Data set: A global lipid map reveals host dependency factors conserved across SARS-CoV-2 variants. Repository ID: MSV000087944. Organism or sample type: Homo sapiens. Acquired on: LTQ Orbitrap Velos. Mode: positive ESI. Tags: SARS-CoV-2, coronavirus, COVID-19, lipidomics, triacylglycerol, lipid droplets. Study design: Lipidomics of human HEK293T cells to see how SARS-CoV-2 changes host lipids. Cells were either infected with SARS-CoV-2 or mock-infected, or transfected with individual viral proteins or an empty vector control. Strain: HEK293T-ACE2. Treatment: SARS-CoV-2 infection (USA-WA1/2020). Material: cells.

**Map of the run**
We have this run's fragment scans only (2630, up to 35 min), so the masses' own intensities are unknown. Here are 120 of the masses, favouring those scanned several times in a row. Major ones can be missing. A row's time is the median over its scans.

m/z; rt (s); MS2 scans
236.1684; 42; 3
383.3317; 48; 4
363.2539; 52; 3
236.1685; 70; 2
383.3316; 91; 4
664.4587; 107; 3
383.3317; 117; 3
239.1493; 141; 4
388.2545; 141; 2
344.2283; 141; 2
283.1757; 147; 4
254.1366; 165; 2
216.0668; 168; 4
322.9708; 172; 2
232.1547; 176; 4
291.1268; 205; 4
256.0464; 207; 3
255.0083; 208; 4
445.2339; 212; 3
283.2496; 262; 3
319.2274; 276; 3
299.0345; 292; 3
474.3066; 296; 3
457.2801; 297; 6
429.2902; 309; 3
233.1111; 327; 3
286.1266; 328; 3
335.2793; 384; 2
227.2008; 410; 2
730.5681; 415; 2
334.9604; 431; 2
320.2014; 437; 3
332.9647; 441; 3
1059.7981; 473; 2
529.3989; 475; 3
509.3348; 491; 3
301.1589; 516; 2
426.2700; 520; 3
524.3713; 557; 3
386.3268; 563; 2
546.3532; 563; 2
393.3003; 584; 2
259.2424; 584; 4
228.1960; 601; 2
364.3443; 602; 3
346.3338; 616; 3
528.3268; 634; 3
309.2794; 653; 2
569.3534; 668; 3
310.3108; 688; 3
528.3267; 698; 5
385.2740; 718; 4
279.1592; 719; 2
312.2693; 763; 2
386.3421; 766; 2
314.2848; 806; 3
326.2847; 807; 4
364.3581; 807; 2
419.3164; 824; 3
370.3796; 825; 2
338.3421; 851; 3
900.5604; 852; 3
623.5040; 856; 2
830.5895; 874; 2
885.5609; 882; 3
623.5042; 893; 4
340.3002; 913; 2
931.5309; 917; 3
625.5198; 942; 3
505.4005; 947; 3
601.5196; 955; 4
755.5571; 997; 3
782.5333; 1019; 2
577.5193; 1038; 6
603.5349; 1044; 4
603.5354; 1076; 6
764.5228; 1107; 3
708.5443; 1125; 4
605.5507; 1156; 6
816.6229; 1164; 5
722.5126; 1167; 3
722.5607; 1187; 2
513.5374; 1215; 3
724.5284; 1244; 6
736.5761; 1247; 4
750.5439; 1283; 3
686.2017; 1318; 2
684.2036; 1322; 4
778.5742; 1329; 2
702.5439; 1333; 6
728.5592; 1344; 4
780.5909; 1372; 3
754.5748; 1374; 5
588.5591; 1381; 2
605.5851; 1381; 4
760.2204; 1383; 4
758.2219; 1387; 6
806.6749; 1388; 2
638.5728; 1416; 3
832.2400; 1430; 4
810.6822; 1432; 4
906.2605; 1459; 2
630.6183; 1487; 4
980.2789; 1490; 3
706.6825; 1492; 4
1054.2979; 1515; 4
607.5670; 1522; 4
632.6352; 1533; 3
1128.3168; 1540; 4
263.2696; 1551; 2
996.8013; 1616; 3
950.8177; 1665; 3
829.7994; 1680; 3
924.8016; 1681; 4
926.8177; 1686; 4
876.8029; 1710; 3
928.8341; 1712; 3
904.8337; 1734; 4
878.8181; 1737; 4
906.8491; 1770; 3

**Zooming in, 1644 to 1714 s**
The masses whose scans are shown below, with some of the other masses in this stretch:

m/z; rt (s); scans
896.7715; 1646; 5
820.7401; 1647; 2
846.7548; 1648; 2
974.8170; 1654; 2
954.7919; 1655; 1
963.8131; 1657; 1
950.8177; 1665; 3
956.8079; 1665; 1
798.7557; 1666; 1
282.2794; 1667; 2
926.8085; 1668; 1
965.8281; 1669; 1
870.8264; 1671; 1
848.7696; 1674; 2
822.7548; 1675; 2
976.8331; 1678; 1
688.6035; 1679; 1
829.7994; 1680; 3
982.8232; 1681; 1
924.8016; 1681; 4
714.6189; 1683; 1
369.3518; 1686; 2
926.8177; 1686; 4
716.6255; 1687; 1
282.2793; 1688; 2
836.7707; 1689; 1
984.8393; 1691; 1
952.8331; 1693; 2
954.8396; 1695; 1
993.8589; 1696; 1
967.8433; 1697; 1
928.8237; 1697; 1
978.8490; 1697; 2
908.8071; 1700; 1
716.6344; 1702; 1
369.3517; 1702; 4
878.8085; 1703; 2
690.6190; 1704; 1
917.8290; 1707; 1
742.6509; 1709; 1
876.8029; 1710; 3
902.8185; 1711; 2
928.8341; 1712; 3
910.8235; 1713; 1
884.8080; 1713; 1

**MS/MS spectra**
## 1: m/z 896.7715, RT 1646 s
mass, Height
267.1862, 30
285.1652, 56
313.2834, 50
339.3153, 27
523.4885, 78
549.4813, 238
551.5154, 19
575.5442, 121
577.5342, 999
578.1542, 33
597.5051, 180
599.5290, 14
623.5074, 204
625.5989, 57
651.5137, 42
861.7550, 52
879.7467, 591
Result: Likely formula C57H98O6 ([M+NH4]+, ion C57H102NO6+).
Assigned peaks: m/z 879.7467 C57H99O6+ (NH3 lost) | m/z 577.5342 C41H69O+ | m/z 575.5442 C41H69N+• | m/z 523.4885 C37H63O+ | m/z 285.1652 C22H21+

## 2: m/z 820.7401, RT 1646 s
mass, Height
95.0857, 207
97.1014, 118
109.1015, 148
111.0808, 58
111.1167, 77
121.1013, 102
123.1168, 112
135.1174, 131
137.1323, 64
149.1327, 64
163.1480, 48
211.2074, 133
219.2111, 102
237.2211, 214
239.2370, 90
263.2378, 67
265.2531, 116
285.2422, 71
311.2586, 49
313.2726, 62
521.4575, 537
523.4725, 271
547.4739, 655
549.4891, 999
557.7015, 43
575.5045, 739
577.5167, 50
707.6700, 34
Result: [M+NH4]+ of TG 48:2, C51H94O6 (rule-based lipid annotation).
Assigned peaks: m/z 575.5045 C37H67O4+ | m/z 549.4891 C35H65O4+ | m/z 547.4739 C35H63O4+ | m/z 523.4725 C33H63O4+ | m/z 521.4575 C33H61O4+ | m/z 311.2586 C19H35O3+ | m/z 285.2422 C17H33O3+ | m/z 265.2531 C18H33O+ | m/z 263.2378 C18H31O+ | m/z 239.2370 C16H31O+ | m/z 237.2211 C16H29O+ | m/z 219.2111 C16H27+ | m/z 163.1480 C12H19+ | m/z 149.1327 C11H17+ | m/z 137.1323 C10H17+ | m/z 135.1174 C10H15+ | m/z 123.1168 C9H15+ | m/z 121.1013 C9H13+ | m/z 111.1167 C8H15+ | m/z 111.0808 C7H11O+ | m/z 109.1015 C8H13+ | m/z 97.1014 C7H13+ | m/z 95.0857 C7H11+

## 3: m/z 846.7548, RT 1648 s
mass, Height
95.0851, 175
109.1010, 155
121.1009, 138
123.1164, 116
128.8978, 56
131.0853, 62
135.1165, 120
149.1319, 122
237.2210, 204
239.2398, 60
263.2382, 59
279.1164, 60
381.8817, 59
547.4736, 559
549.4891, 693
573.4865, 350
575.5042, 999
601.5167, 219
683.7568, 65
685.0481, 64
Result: Lipid: TG 50:3 (C53H96O6, [M+NH4]+). Sum composition; the individual chains are not resolved.
Assigned peaks: m/z 575.5042 C37H67O4+ | m/z 549.4891 C35H65O4+ | m/z 547.4736 C35H63O4+ | m/z 263.2382 C18H31O+ | m/z 237.2210 C16H29O+ | m/z 149.1319 C11H17+ | m/z 135.1165 C10H15+ | m/z 131.0853 C10H11+ | m/z 123.1164 C9H15+ | m/z 121.1009 C9H13+ | m/z 109.1010 C8H13+ | m/z 95.0851 C7H11+

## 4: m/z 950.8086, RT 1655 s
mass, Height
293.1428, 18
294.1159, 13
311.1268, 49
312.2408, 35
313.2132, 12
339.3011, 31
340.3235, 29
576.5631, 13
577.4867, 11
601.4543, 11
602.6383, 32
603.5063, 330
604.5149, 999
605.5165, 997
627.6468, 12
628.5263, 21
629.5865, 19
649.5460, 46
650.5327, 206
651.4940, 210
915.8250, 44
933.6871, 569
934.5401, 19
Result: Ion formula probably C61H106NO6+. What was isolated is the M+2 isotope of that ion.

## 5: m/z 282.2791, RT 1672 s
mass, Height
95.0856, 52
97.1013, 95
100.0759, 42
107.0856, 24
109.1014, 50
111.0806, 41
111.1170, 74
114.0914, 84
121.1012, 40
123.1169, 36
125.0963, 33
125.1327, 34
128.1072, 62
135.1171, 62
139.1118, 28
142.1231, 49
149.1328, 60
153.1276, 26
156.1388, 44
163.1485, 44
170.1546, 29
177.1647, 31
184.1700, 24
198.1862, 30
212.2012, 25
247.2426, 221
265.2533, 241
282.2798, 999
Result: A weak lead: FA 18:1 amide, C18H35NO, [M+H]+.
Assigned peaks: m/z 282.2798 precursor | m/z 265.2533 C18H33O+ (NH3 lost) | m/z 247.2426 C18H31+ (H2O + NH3 lost) | m/z 212.2012 C13H26NO+ (C5H10 lost) | m/z 198.1862 C12H24NO+ (C6H12 lost) | m/z 184.1700 C11H22NO+ (C7H14 lost) | m/z 170.1546 C10H20NO+ (C8H16 lost) | m/z 156.1388 C9H18NO+ (C9H18 lost) | m/z 153.1276 C10H17O+ (C8H19N lost) | m/z 149.1328 C11H17+ | m/z 142.1231 C8H16NO+ (C10H20 lost) | m/z 139.1118 C9H15O+ (C9H21N lost) | m/z 135.1171 C10H15+ | m/z 128.1072 C7H14NO+ (C11H22 lost) | m/z 125.1327 C9H17+ (C9H19NO lost) | m/z 125.0963 C8H13O+ (C10H23N lost) | m/z 123.1169 C9H15+ (C9H21NO lost) | m/z 121.1012 C9H13+ | m/z 114.0914 C6H12NO+ (C12H24 lost) | m/z 111.1170 C8H15+ (C10H21NO lost) | m/z 111.0806 C7H11O+ (C11H25N lost) | m/z 109.1014 C8H13+ (C10H23NO lost) | m/z 107.0856 C8H11+ | m/z 100.0759 C5H10NO+ (C13H26 lost) | m/z 97.1013 C7H13+ (C11H23NO lost) | m/z 95.0856 C7H11+ (C11H25NO lost)

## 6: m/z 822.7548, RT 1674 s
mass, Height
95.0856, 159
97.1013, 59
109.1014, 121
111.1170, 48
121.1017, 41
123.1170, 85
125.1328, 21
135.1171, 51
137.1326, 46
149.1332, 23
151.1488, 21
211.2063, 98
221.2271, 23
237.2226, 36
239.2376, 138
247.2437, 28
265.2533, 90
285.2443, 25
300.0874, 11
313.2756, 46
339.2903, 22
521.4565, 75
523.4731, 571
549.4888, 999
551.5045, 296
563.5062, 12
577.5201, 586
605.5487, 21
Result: Lipid: TG 48:1 (C51H96O6, [M+NH4]+).
Assigned peaks: m/z 577.5201 C37H69O4+ | m/z 551.5045 C35H67O4+ | m/z 549.4888 C35H65O4+ | m/z 523.4731 C33H63O4+ | m/z 521.4565 C33H61O4+ | m/z 265.2533 C18H33O+ | m/z 239.2376 C16H31O+ | m/z 211.2063 C14H27O+ | m/z 137.1326 C10H17+ | m/z 135.1171 C10H15+ | m/z 123.1170 C9H15+ | m/z 121.1017 C9H13+ | m/z 111.1170 C8H15+ | m/z 109.1014 C8H13+ | m/z 97.1013 C7H13+ | m/z 95.0856 C7H11+

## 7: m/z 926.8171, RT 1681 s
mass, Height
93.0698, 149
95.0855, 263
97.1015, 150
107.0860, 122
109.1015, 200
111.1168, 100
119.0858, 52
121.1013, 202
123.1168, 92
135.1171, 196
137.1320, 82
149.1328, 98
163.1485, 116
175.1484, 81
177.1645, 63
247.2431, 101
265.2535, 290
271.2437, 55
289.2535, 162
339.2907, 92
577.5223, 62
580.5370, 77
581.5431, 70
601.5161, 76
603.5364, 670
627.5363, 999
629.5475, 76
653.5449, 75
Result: [M+NH4]+ of TG 56:5, C59H104O6 (rule-based lipid annotation).
Assigned peaks: m/z 627.5363 C41H71O4+ | m/z 603.5364 C39H71O4+ | m/z 339.2907 C21H39O3+ | m/z 289.2535 C20H33O+ | m/z 265.2535 C18H33O+ | m/z 247.2431 C18H31+ | m/z 177.1645 C13H21+ | m/z 175.1484 C13H19+ | m/z 163.1485 C12H19+ | m/z 149.1328 C11H17+ | m/z 137.1320 C10H17+ | m/z 135.1171 C10H15+ | m/z 123.1168 C9H15+ | m/z 121.1013 C9H13+ | m/z 119.0858 C9H11+ | m/z 111.1168 C8H15+ | m/z 109.1015 C8H13+ | m/z 107.0860 C8H11+ | m/z 97.1015 C7H13+ | m/z 95.0855 C7H11+ | m/z 93.0698 C7H9+

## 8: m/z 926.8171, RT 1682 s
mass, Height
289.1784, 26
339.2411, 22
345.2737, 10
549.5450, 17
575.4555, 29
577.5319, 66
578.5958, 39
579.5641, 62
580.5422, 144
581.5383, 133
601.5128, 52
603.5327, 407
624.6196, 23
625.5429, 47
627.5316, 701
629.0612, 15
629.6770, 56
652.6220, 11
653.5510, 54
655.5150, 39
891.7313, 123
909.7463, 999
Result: triacylglycerol; TG 56:5; C59H104O6; [M+NH4]+.
Assigned peaks: m/z 653.5510 C43H73O4+ | m/z 625.5429 C38H73O6+

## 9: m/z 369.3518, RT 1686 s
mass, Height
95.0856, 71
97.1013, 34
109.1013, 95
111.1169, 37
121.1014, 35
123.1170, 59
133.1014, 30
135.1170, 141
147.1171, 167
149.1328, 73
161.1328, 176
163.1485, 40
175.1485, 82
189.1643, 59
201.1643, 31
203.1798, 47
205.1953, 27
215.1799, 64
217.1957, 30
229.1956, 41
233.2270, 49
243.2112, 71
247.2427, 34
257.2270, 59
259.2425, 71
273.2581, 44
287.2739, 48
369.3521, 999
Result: The ion is C27H45+.
Assigned peaks: m/z 369.3521 precursor | m/z 287.2739 C21H35+ (C6H10 lost) | m/z 273.2581 C20H33+ (C7H12 lost) | m/z 259.2425 C19H31+ (C8H14 lost) | m/z 257.2270 C19H29+ (C8H16 lost) | m/z 247.2427 C18H31+ (C9H14 lost) | m/z 243.2112 C18H27+ (C9H18 lost) | m/z 233.2270 C17H29+ (C10H16 lost) | m/z 229.1956 C17H25+ (C10H20 lost) | m/z 217.1957 C16H25+ (C11H20 lost) | m/z 215.1799 C16H23+ (C11H22 lost) | m/z 205.1953 C15H25+ (C12H20 lost) | m/z 203.1798 C15H23+ (C12H22 lost) | m/z 201.1643 C15H21+ (C12H24 lost) | m/z 189.1643 C14H21+ (C13H24 lost) | m/z 175.1485 C13H19+ (C14H26 lost) | m/z 163.1485 C12H19+ | m/z 161.1328 C12H17+ | m/z 149.1328 C11H17+ | m/z 147.1171 C11H15+ | m/z 135.1170 C10H15+ | m/z 133.1014 C10H13+ | m/z 123.1170 C9H15+ | m/z 121.1014 C9H13+ | m/z 111.1169 C8H15+ | m/z 109.1013 C8H13+ | m/z 97.1013 C7H13+ | m/z 95.0856 C7H11+

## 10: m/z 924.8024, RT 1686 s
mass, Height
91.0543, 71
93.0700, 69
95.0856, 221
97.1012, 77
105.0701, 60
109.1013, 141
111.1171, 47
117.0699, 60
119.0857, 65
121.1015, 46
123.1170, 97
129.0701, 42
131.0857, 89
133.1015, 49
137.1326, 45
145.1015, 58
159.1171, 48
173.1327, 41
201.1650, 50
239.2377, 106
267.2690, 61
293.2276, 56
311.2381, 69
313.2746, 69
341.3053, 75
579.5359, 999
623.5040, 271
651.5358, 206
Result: [M+NH4]+ of TG 56:6, C59H102O6 (rule-based lipid annotation). Sum composition; the individual chains are not resolved.
Assigned peaks: m/z 651.5358 C43H71O4+ | m/z 623.5040 C41H67O4+ | m/z 579.5359 C37H71O4+ | m/z 341.3053 C21H41O3+ | m/z 313.2746 C19H37O3+ | m/z 311.2381 C22H31O+ | m/z 293.2276 C22H29+ | m/z 267.2690 C18H35O+ | m/z 239.2377 C16H31O+ | m/z 201.1650 C15H21+ | m/z 173.1327 C13H17+ | m/z 159.1171 C12H15+ | m/z 145.1015 C11H13+ | m/z 137.1326 C10H17+ | m/z 133.1015 C10H13+ | m/z 131.0857 C10H11+ | m/z 129.0701 C10H9+ | m/z 123.1170 C9H15+ | m/z 121.1015 C9H13+ | m/z 119.0857 C9H11+ | m/z 117.0699 C9H9+ | m/z 111.1171 C8H15+ | m/z 109.1013 C8H13+ | m/z 105.0701 C8H9+ | m/z 97.1012 C7H13+ | m/z 95.0856 C7H11+ | m/z 93.0700 C7H9+ | m/z 91.0543 C7H7+

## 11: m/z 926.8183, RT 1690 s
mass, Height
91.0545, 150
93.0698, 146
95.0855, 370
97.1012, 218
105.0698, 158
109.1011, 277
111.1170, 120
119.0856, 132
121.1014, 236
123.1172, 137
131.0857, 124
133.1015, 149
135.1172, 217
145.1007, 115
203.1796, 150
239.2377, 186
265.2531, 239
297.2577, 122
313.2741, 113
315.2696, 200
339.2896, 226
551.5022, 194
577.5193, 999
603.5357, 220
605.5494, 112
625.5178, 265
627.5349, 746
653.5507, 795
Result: Lipid: TG 56:5 (C59H104O6, [M+NH4]+). Sum composition; the individual chains are not resolved.
Assigned peaks: m/z 653.5507 C43H73O4+ | m/z 627.5349 C41H71O4+ | m/z 605.5494 C39H73O4+ | m/z 603.5357 C39H71O4+ | m/z 577.5193 C37H69O4+ | m/z 339.2896 C21H39O3+ | m/z 315.2696 C22H35O+ | m/z 313.2741 C19H37O3+ | m/z 297.2577 C22H33+ | m/z 265.2531 C18H33O+ | m/z 239.2377 C16H31O+ | m/z 203.1796 C15H23+ | m/z 145.1007 C11H13+ | m/z 135.1172 C10H15+ | m/z 133.1015 C10H13+ | m/z 131.0857 C10H11+ | m/z 123.1172 C9H15+ | m/z 121.1014 C9H13+ | m/z 119.0856 C9H11+ | m/z 111.1170 C8H15+ | m/z 109.1011 C8H13+ | m/z 105.0698 C8H9+ | m/z 97.1012 C7H13+ | m/z 95.0855 C7H11+ | m/z 93.0698 C7H9+ | m/z 91.0545 C7H7+

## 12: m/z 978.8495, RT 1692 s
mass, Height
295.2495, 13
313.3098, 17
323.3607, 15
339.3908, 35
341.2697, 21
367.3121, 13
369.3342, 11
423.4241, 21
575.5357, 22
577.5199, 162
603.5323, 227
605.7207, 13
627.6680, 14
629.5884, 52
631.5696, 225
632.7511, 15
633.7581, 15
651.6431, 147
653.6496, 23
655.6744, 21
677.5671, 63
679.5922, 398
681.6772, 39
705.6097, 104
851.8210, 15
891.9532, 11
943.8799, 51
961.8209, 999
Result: The ion is C63H112NO6+.
Assigned peaks: m/z 961.8209 C63H109O6+ (NH3 lost) | m/z 679.5922 C45H77NO3+• | m/z 651.6431 C46H83O+ | m/z 629.5884 C42H77O3+ | m/z 577.5199 C37H69O4+

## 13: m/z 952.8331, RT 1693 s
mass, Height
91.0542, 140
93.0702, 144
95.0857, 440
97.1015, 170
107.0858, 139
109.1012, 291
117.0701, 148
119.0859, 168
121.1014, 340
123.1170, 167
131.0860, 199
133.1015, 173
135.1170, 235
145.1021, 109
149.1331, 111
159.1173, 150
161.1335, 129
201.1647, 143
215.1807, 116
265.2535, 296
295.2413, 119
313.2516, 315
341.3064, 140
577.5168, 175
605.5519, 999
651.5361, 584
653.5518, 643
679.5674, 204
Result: Level 3: TG 58:6 | C61H106O6 | [M+NH4]+.
Assigned peaks: m/z 679.5674 C45H75O4+ | m/z 653.5518 C43H73O4+ | m/z 651.5361 C43H71O4+ | m/z 605.5519 C39H73O4+ | m/z 341.3064 C21H41O3+ | m/z 265.2535 C18H33O+ | m/z 215.1807 C16H23+ | m/z 201.1647 C15H21+ | m/z 161.1335 C12H17+ | m/z 159.1173 C12H15+ | m/z 149.1331 C11H17+ | m/z 145.1021 C11H13+ | m/z 135.1170 C10H15+ | m/z 133.1015 C10H13+ | m/z 131.0860 C10H11+ | m/z 123.1170 C9H15+ | m/z 121.1014 C9H13+ | m/z 119.0859 C9H11+ | m/z 117.0701 C9H9+ | m/z 109.1012 C8H13+ | m/z 107.0858 C8H11+ | m/z 97.1015 C7H13+ | m/z 95.0857 C7H11+ | m/z 93.0702 C7H9+ | m/z 91.0542 C7H7+

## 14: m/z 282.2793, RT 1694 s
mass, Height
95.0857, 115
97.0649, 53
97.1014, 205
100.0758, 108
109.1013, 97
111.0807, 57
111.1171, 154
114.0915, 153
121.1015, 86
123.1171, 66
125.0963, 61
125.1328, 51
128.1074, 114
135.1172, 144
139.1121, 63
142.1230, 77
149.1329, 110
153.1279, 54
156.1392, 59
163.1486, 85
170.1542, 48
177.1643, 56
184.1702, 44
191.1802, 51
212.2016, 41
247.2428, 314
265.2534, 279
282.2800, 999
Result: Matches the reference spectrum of FA 18:1 amide: C18H35NO, ion [M+H]+.
Assigned peaks: m/z 282.2800 precursor | m/z 265.2534 C18H33O+ (NH3 lost) | m/z 247.2428 C18H31+ (H2O + NH3 lost) | m/z 212.2016 C13H26NO+ (C5H10 lost) | m/z 184.1702 C11H22NO+ (C7H14 lost) | m/z 170.1542 C10H20NO+ (C8H16 lost) | m/z 156.1392 C9H18NO+ (C9H18 lost) | m/z 153.1279 C10H17O+ (C8H19N lost) | m/z 149.1329 C11H17+ | m/z 142.1230 C8H16NO+ (C10H20 lost) | m/z 139.1121 C9H15O+ (C9H21N lost) | m/z 135.1172 C10H15+ | m/z 128.1074 C7H14NO+ (C11H22 lost) | m/z 125.1328 C9H17+ (C9H19NO lost) | m/z 125.0963 C8H13O+ (C10H23N lost) | m/z 123.1171 C9H15+ (C9H21NO lost) | m/z 121.1015 C9H13+ | m/z 114.0915 C6H12NO+ (C12H24 lost) | m/z 111.1171 C8H15+ (C10H21NO lost) | m/z 111.0807 C7H11O+ (C11H25N lost) | m/z 109.1013 C8H13+ (C10H23NO lost) | m/z 100.0758 C5H10NO+ (C13H26 lost) | m/z 97.1014 C7H13+ (C11H23NO lost) | m/z 97.0649 C6H9O+ (C12H27N lost) | m/z 95.0857 C7H11+ (C11H25NO lost)

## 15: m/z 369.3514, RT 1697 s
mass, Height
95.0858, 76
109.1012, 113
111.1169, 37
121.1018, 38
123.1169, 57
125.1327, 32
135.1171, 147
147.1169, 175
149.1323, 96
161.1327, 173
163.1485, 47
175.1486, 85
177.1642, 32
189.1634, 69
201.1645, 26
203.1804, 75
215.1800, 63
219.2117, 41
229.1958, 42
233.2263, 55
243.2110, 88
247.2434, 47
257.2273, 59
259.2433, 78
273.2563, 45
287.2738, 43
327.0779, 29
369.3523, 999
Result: The ion is C27H45+.
Assigned peaks: m/z 369.3523 precursor | m/z 287.2738 C21H35+ (C6H10 lost) | m/z 259.2433 C19H31+ (C8H14 lost) | m/z 257.2273 C19H29+ (C8H16 lost) | m/z 247.2434 C18H31+ (C9H14 lost) | m/z 243.2110 C18H27+ (C9H18 lost) | m/z 233.2263 C17H29+ (C10H16 lost) | m/z 229.1958 C17H25+ (C10H20 lost) | m/z 219.2117 C16H27+ (C11H18 lost) | m/z 215.1800 C16H23+ (C11H22 lost) | m/z 203.1804 C15H23+ (C12H22 lost) | m/z 201.1645 C15H21+ (C12H24 lost) | m/z 189.1634 C14H21+ (C13H24 lost) | m/z 177.1642 C13H21+ (C14H24 lost) | m/z 175.1486 C13H19+ (C14H26 lost) | m/z 163.1485 C12H19+ | m/z 161.1327 C12H17+ | m/z 149.1323 C11H17+ | m/z 147.1169 C11H15+ | m/z 135.1171 C10H15+ | m/z 125.1327 C9H17+ | m/z 123.1169 C9H15+ | m/z 121.1018 C9H13+ | m/z 111.1169 C8H15+ | m/z 109.1012 C8H13+ | m/z 95.0858 C7H11+

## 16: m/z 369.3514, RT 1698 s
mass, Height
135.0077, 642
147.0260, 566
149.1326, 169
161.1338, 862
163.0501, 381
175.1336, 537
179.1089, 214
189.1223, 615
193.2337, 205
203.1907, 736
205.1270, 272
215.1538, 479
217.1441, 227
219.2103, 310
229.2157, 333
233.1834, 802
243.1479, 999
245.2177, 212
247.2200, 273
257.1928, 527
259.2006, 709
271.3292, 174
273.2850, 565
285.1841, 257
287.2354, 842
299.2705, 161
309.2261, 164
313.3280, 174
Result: The ion is C27H45+. This scan alone may not settle the call. Much of the strong signal is not assigned to this ion.

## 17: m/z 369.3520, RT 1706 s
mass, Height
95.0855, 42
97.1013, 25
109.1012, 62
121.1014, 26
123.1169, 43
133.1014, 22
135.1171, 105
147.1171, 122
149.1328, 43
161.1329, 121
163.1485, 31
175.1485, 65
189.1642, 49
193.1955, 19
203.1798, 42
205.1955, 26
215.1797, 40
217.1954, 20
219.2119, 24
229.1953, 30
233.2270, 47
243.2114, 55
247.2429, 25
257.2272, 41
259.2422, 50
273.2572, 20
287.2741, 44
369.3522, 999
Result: The ion is C27H45+.
Assigned peaks: m/z 369.3522 precursor | m/z 287.2741 C21H35+ (C6H10 lost) | m/z 273.2572 C20H33+ (C7H12 lost) | m/z 259.2422 C19H31+ (C8H14 lost) | m/z 257.2272 C19H29+ (C8H16 lost) | m/z 247.2429 C18H31+ (C9H14 lost) | m/z 243.2114 C18H27+ (C9H18 lost) | m/z 233.2270 C17H29+ (C10H16 lost) | m/z 229.1953 C17H25+ (C10H20 lost) | m/z 219.2119 C16H27+ (C11H18 lost) | m/z 217.1954 C16H25+ (C11H20 lost) | m/z 215.1797 C16H23+ (C11H22 lost) | m/z 205.1955 C15H25+ (C12H20 lost) | m/z 203.1798 C15H23+ (C12H22 lost) | m/z 193.1955 C14H25+ (C13H20 lost) | m/z 189.1642 C14H21+ (C13H24 lost) | m/z 175.1485 C13H19+ (C14H26 lost) | m/z 163.1485 C12H19+ | m/z 161.1329 C12H17+ | m/z 149.1328 C11H17+ | m/z 147.1171 C11H15+ | m/z 135.1171 C10H15+ | m/z 133.1014 C10H13+ | m/z 123.1169 C9H15+ | m/z 121.1014 C9H13+ | m/z 109.1012 C8H13+ | m/z 97.1013 C7H13+ | m/z 95.0855 C7H11+

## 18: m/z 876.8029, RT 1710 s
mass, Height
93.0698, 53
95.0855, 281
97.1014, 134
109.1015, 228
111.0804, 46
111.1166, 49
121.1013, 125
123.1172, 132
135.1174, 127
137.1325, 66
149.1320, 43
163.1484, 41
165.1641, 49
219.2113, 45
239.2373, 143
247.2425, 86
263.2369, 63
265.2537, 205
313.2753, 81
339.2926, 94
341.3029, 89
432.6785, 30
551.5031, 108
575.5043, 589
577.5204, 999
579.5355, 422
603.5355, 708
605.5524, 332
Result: Level 3: TG 52:2 | C55H102O6 | [M+NH4]+.
Assigned peaks: m/z 605.5524 C39H73O4+ | m/z 603.5355 C39H71O4+ | m/z 579.5355 C37H71O4+ | m/z 577.5204 C37H69O4+ | m/z 575.5043 C37H67O4+ | m/z 551.5031 C35H67O4+ | m/z 313.2753 C19H37O3+ | m/z 265.2537 C18H33O+ | m/z 263.2369 C18H31O+ | m/z 247.2425 C18H31+ | m/z 239.2373 C16H31O+ | m/z 219.2113 C16H27+ | m/z 165.1641 C12H21+ | m/z 163.1484 C12H19+ | m/z 149.1320 C11H17+ | m/z 137.1325 C10H17+ | m/z 135.1174 C10H15+ | m/z 123.1172 C9H15+ | m/z 121.1013 C9H13+ | m/z 111.1166 C8H15+ | m/z 111.0804 C7H11O+ | m/z 109.1015 C8H13+ | m/z 97.1014 C7H13+ | m/z 95.0855 C7H11+ | m/z 93.0698 C7H9+

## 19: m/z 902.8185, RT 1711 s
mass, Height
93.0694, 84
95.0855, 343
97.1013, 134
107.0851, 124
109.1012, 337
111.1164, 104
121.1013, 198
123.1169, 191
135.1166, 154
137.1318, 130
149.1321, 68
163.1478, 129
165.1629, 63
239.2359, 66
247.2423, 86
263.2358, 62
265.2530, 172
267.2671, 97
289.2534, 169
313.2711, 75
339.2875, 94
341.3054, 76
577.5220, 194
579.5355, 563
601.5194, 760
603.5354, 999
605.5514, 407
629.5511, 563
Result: Level 3: TG 54:3 | C57H104O6 | [M+NH4]+.
Assigned peaks: m/z 629.5511 C41H73O4+ | m/z 605.5514 C39H73O4+ | m/z 603.5354 C39H71O4+ | m/z 601.5194 C39H69O4+ | m/z 579.5355 C37H71O4+ | m/z 577.5220 C37H69O4+ | m/z 341.3054 C21H41O3+ | m/z 289.2534 C20H33O+ | m/z 265.2530 C18H33O+ | m/z 247.2423 C18H31+ | m/z 163.1478 C12H19+ | m/z 149.1321 C11H17+ | m/z 137.1318 C10H17+ | m/z 135.1166 C10H15+ | m/z 123.1169 C9H15+ | m/z 121.1013 C9H13+ | m/z 111.1164 C8H15+ | m/z 109.1012 C8H13+ | m/z 107.0851 C8H11+ | m/z 97.1013 C7H13+ | m/z 95.0855 C7H11+ | m/z 93.0694 C7H9+

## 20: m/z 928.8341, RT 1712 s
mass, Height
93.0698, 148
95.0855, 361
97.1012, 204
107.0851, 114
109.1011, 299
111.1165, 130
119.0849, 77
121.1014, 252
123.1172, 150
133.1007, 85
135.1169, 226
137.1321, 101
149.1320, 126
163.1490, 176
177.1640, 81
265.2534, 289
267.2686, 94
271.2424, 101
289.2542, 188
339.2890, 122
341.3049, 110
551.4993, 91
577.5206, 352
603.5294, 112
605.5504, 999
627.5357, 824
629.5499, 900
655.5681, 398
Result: triacylglycerol; TG 56:4; C59H106O6; [M+NH4]+.
Assigned peaks: m/z 655.5681 C43H75O4+ | m/z 629.5499 C41H73O4+ | m/z 627.5357 C41H71O4+ | m/z 605.5504 C39H73O4+ | m/z 577.5206 C37H69O4+ | m/z 341.3049 C21H41O3+ | m/z 339.2890 C21H39O3+ | m/z 289.2542 C20H33O+ | m/z 271.2424 C20H31+ | m/z 267.2686 C18H35O+ | m/z 265.2534 C18H33O+ | m/z 177.1640 C13H21+ | m/z 163.1490 C12H19+ | m/z 149.1320 C11H17+ | m/z 137.1321 C10H17+ | m/z 135.1169 C10H15+ | m/z 133.1007 C10H13+ | m/z 123.1172 C9H15+ | m/z 121.1014 C9H13+ | m/z 119.0849 C9H11+ | m/z 111.1165 C8H15+ | m/z 109.1011 C8H13+ | m/z 107.0851 C8H11+ | m/z 97.1012 C7H13+ | m/z 95.0855 C7H11+ | m/z 93.0698 C7H9+

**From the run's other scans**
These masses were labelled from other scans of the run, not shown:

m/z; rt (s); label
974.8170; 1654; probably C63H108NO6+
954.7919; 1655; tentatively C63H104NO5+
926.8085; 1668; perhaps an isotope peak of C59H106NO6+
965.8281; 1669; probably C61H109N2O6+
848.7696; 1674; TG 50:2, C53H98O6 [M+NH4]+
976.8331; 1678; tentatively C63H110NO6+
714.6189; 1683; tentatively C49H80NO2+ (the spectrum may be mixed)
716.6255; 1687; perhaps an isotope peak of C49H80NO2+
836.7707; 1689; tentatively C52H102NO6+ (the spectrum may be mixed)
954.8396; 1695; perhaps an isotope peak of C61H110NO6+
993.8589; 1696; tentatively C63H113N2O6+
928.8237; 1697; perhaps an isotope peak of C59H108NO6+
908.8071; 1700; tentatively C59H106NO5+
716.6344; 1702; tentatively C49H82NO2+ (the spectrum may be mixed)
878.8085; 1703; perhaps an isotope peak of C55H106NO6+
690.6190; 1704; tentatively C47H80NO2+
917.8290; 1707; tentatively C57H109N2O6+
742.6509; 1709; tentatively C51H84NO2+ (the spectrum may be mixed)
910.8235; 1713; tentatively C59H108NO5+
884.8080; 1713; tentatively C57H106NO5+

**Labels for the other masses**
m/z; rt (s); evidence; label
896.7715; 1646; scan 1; probably C57H98O6 [M+NH4]+
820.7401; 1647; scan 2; TG 48:2, C51H94O6 [M+NH4]+
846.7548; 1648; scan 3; TG 50:3, C53H96O6 [M+NH4]+
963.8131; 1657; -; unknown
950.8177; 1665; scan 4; perhaps an isotope peak of C61H106NO6+
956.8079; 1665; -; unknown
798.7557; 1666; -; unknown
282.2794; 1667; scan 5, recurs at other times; tentatively FA 18:1 amide, C18H35NO [M+H]+, usually a lab contaminant (perhaps background, or a peak's tail)
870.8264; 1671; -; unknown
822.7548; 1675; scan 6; TG 48:1, C51H96O6 [M+NH4]+
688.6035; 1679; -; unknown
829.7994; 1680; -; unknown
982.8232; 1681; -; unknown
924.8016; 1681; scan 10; TG 56:6, C59H102O6 [M+NH4]+
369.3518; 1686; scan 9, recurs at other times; C27H45+ (perhaps background, or a peak's tail)
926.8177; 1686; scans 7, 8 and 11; TG 56:5, C59H104O6 [M+NH4]+
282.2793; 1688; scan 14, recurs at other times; putatively FA 18:1 amide, C18H35NO [M+H]+, usually a lab contaminant (perhaps background, or a peak's tail)
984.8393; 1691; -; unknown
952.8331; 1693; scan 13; TG 58:6, C61H106O6 [M+NH4]+
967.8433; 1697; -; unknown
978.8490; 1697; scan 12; C63H112NO6+
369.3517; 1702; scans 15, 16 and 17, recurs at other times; C27H45+ (perhaps background, or a peak's tail)
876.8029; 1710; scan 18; TG 52:2, C55H102O6 [M+NH4]+
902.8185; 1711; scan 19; TG 54:3, C57H104O6 [M+NH4]+
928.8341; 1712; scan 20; TG 56:4, C59H106O6 [M+NH4]+